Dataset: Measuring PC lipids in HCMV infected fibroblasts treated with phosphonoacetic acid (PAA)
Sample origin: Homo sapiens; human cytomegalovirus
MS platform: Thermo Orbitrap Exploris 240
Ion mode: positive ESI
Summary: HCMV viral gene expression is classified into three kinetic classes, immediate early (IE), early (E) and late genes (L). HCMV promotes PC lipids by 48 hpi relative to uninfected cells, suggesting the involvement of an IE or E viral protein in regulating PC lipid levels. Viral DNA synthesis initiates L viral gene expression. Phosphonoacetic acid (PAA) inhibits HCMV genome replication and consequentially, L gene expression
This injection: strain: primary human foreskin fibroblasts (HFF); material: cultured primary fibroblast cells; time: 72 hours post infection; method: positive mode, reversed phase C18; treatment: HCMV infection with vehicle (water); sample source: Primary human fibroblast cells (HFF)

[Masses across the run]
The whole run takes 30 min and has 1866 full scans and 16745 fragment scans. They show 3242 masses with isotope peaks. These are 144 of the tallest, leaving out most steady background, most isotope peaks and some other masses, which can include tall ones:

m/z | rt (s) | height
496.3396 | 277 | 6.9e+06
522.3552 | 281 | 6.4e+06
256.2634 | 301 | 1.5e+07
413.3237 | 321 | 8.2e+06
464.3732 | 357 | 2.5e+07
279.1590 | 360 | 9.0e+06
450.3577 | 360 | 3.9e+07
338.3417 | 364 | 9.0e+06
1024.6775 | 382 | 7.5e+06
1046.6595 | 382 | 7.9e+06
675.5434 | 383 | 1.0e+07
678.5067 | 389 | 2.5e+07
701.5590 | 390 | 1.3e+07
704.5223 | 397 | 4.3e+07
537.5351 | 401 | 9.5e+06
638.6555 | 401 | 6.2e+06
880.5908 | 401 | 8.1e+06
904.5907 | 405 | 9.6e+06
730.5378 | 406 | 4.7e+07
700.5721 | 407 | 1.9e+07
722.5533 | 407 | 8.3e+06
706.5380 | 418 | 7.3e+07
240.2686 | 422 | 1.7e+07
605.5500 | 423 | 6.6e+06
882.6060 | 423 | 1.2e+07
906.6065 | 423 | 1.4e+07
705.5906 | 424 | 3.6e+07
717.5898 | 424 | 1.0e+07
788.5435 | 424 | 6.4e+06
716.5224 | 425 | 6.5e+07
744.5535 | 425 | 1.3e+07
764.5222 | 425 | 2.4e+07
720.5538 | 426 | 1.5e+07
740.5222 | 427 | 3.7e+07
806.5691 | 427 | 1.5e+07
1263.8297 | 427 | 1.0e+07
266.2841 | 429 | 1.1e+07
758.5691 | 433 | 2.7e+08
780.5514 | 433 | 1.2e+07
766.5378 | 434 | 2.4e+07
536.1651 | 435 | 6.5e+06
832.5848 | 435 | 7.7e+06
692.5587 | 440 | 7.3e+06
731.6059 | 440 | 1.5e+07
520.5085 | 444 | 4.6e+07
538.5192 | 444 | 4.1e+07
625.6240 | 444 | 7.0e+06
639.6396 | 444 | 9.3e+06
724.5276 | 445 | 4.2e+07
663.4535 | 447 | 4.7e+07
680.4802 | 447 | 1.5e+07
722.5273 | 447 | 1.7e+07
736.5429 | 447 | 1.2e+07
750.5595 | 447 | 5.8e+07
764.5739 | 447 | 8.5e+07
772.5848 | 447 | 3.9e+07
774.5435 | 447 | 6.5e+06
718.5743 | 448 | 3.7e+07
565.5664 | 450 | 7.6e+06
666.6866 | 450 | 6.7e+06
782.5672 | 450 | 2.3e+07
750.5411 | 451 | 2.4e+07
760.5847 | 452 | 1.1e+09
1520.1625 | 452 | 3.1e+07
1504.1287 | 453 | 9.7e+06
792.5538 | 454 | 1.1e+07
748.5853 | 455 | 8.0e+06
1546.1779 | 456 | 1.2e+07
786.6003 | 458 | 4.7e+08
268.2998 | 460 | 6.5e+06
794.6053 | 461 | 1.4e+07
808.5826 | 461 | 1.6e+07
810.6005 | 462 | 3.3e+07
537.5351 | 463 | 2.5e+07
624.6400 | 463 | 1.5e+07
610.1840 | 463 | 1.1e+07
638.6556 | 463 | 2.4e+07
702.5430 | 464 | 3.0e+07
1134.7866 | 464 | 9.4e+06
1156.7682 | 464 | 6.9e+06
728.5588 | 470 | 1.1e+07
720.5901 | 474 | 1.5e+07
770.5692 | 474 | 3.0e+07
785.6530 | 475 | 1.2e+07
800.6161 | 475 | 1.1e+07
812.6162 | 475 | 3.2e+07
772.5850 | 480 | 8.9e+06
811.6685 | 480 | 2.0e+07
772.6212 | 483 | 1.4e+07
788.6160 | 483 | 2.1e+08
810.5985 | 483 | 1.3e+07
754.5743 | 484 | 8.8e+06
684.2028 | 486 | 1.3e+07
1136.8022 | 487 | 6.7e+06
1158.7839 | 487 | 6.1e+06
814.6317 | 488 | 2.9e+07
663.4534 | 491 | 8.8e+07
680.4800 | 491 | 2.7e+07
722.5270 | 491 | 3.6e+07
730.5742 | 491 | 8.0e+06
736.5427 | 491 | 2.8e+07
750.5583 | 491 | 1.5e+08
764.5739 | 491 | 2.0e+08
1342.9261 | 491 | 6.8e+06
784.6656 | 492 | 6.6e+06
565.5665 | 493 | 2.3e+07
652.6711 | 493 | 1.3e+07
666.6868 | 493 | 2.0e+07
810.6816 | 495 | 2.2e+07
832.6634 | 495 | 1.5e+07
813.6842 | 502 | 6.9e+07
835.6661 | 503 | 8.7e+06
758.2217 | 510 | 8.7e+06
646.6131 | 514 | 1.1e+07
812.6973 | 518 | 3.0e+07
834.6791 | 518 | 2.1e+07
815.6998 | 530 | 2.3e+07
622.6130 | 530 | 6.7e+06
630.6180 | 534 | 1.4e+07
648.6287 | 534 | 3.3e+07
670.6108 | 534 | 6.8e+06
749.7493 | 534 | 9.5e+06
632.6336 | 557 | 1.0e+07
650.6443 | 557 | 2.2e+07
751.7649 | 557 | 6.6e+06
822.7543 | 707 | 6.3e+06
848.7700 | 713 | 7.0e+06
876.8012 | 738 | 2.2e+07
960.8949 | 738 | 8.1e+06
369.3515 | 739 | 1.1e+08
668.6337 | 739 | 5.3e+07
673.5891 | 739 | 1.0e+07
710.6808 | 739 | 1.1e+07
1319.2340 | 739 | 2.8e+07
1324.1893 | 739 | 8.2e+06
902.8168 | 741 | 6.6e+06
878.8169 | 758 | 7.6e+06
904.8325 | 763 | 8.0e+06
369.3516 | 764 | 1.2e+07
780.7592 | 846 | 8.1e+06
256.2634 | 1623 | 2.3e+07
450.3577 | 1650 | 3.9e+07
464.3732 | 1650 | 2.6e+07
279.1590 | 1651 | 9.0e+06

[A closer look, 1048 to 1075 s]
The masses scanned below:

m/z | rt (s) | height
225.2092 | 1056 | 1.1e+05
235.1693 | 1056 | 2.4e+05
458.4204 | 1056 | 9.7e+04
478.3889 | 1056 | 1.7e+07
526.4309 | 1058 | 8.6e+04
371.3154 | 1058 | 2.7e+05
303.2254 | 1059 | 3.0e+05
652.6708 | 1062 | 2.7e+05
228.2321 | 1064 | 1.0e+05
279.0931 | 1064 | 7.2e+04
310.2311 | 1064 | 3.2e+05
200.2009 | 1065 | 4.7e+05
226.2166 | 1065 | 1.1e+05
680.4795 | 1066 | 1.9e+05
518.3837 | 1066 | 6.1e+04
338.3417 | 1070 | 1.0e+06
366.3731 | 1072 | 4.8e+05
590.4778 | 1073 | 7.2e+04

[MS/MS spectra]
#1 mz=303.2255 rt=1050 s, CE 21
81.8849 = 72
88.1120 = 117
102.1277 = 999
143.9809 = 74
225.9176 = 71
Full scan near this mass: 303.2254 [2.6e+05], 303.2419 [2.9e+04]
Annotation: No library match. No formula scored well.

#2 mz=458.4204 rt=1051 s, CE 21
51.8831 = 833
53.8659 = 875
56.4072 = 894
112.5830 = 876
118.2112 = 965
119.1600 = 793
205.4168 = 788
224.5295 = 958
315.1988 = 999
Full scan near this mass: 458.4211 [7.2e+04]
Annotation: Ion formula probably C27H56NO4+. A better scan would help confirm this. Much of the strong signal is not assigned to this ion.

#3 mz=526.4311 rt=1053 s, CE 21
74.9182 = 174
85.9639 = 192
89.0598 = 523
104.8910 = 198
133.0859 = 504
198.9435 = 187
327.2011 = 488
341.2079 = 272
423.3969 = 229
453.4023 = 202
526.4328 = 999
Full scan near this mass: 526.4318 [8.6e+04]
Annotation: Likely formula C27H56O8 ([M+NH4]+, ion C27H60NO8+). A better scan would help confirm this. (p = 0.90).
Possible structures for C27H56O8 [M+NH4]+ (probability):
- CCCCCCCCCCCC(C)OCCOCCOCCOCCOCCOCCOCCO (in silico): 0.06
- CCCCCCCCCCCCCOCCOCCOCCOCCOCCOCCOCCO: 0.05
- none of these: 0.89

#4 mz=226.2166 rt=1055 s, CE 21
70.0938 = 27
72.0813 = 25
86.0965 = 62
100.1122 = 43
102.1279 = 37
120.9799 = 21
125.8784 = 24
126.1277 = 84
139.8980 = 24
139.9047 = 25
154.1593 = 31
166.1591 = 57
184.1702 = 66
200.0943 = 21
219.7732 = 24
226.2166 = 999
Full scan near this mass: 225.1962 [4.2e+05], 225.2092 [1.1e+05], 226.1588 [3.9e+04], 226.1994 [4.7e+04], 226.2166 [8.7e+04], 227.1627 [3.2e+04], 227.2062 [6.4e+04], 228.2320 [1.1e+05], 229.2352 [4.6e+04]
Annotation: Ion formula probably C14H28NO+. (p = 0.84)

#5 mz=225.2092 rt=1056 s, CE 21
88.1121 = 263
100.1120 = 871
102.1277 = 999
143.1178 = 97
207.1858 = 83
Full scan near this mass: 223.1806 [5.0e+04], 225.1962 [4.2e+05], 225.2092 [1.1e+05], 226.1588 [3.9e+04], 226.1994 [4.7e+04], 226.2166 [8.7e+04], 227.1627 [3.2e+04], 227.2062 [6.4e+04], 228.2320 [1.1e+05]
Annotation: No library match. No formula scored well. The spectrum may be mixed.

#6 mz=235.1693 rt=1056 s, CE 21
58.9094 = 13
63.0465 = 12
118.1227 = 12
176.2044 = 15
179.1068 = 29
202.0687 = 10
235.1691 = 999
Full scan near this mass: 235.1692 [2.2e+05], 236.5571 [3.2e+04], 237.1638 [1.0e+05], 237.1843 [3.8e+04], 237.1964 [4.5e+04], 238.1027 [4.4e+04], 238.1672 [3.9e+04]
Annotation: Ion formula probably C15H23O2+.

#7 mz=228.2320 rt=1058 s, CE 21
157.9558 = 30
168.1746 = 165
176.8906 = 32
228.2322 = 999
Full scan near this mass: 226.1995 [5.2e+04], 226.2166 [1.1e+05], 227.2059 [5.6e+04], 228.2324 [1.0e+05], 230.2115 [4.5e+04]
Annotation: Likely formula C14H29NO ([M+H]+, ion C14H30NO+). (p = 0.78)

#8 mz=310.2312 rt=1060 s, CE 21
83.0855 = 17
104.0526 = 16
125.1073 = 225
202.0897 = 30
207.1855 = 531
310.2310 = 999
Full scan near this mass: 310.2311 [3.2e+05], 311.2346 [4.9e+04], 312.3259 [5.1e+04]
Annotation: [M+H]+ of C17H31N3S; best candidate, uncertain: N,N'-dicyclohexylthiomorpholine-4-carboximidamide, C1CCC(N=C(NC2CCCCC2)N2CCSCC2)CC1. (p = 0.57).
Possible structures for C17H31N3S [M+H]+ (probability):
- N,N'-dicyclohexylthiomorpholine-4-carboximidamide, C1CCC(N=C(NC2CCCCC2)N2CCSCC2)CC1: 0.57
- none of these: 0.43

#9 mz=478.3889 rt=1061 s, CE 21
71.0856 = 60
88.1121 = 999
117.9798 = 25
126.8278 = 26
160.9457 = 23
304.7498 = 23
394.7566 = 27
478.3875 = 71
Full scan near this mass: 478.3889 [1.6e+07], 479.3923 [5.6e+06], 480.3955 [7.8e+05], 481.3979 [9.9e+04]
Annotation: Fragments: 88.1121 C5H14N+, 71.0856 C5H11+. Ion formula probably C29H52NO4+. (p = 0.74) Class: Steroids and steroid derivatives.

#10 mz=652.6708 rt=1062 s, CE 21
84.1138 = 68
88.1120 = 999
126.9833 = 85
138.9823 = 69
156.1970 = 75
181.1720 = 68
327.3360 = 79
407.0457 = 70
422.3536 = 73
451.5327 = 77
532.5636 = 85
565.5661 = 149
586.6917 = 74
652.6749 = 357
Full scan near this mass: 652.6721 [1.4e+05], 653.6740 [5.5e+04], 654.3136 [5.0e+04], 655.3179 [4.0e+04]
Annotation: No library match. Candidate ion formulas, none certain: C41H86N3O2+ 0.17.

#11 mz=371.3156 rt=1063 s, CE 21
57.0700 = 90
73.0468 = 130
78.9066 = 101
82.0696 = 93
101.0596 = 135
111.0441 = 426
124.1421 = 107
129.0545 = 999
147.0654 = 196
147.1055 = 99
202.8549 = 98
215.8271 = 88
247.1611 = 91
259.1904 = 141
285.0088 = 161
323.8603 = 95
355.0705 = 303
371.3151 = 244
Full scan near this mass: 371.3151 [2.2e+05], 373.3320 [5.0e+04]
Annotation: Likely Di(2-ethylhexyl) adipate, CCCCC(CC)COC(=O)CCCCC(=O)OCC(CC)CCCC (C22H42O4, [M+H]+). A better scan would help confirm this. (p = 0.84).
Possible structures for C22H42O4 [M+H]+ (probability):
- Di(2-ethylhexyl) adipate, CCCCC(CC)COC(=O)CCCCC(=O)OCC(CC)CCCC: 0.84
- Dioctyl adipate, CCCCCCCCOC(=O)CCCCC(=O)OCCCCCCCC: 0.03
- none of these: 0.13

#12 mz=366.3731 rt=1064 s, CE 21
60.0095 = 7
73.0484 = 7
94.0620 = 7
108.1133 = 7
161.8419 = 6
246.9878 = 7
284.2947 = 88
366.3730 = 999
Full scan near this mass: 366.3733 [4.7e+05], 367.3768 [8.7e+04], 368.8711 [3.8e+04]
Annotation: Ion formula probably C24H48NO+. (p = 0.72).
Possible structures for C24H47NO [M+H]+ (probability):
- N-cyclohexyloctadecanamide, CCCCCCCCCCCCCCCCCC(=O)NC1CCCCC1: 0.12
- none of these: 0.88

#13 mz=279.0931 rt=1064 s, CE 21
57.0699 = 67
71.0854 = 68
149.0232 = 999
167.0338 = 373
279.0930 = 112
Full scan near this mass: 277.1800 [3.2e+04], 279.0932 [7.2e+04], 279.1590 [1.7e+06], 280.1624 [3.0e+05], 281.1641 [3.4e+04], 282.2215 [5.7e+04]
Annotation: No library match. No formula scored well. The spectrum may be mixed.

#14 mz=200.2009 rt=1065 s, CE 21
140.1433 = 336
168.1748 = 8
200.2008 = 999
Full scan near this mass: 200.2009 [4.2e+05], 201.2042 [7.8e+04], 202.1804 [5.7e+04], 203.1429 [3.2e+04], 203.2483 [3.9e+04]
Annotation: Likely formula C12H25NO ([M+H]+, ion C12H26NO+). (p = 0.88)

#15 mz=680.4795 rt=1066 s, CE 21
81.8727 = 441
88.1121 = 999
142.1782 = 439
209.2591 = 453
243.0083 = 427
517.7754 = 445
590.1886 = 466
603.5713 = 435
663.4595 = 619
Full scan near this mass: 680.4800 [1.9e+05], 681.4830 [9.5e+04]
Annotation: Ion formula probably C42H67NO4P+. A better scan would help confirm this. Much of the strong signal is not assigned to this ion.

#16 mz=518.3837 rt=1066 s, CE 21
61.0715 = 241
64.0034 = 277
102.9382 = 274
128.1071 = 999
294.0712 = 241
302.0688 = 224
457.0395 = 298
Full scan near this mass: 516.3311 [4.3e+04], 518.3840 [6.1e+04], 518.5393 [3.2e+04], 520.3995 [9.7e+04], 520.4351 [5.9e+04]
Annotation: Ion formula probably C31H52NO5+. A better scan would help confirm this. Much of the strong signal is not assigned to this ion.

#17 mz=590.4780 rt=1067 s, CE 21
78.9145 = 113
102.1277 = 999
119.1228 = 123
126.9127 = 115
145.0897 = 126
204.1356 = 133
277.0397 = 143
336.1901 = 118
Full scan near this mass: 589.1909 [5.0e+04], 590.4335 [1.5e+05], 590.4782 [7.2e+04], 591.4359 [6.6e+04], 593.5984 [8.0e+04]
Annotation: Ion formula probably C36H64NO5+. A better scan would help confirm this. (p = 0.72) The spectrum may be mixed.

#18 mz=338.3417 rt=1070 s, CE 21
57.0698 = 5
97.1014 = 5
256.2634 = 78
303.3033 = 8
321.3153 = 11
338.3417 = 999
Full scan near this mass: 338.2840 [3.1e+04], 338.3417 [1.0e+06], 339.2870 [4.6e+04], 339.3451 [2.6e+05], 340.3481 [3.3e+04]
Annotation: Likely formula C22H43NO ([M+H]+, ion C22H44NO+). (p = 0.89)

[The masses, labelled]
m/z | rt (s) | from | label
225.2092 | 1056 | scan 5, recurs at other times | not assigned (perhaps background, or a peak's tail)
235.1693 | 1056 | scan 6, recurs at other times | tentatively C15H23O2+ (perhaps background, or a peak's tail)
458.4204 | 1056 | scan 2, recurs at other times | tentatively C27H56NO4+ (the spectrum may be mixed) (perhaps background, or a peak's tail)
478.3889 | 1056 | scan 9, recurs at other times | tentatively C29H52NO4+ (perhaps background, or a peak's tail)
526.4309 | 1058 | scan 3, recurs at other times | probably C27H56O8 [M+NH4]+ (perhaps background, or a peak's tail)
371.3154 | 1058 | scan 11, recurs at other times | likely Di(2-ethylhexyl) adipate, C22H42O4 [M+H]+, usually a lab contaminant (perhaps background, or a peak's tail)
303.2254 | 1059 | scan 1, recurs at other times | not assigned (perhaps background, or a peak's tail)
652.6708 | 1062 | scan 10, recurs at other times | not assigned (perhaps background, or a peak's tail)
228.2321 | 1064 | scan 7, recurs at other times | probably C14H29NO [M+H]+ (perhaps background, or a peak's tail)
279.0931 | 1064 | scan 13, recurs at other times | not assigned (perhaps background, or a peak's tail)
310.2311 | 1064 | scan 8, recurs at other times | tentatively N,N'-dicyclohexylthiomorpholine-4-carboximidamide, C17H31N3S [M+H]+ (perhaps background, or a peak's tail)
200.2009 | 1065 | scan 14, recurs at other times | probably C12H25NO [M+H]+ (perhaps background, or a peak's tail)
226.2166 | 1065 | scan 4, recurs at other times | tentatively C14H28NO+ (perhaps background, or a peak's tail)
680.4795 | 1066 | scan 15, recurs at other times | tentatively C42H67NO4P+ (the spectrum may be mixed) (perhaps background, or a peak's tail)
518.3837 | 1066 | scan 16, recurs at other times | tentatively C31H52NO5+ (the spectrum may be mixed) (perhaps background, or a peak's tail)
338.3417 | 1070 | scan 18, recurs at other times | probably C22H43NO [M+H]+ (perhaps background, or a peak's tail)
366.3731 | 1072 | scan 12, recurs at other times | tentatively C24H48NO+ (perhaps background, or a peak's tail)
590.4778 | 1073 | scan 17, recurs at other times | tentatively C36H64NO5+ (the spectrum may be mixed) (perhaps background, or a peak's tail)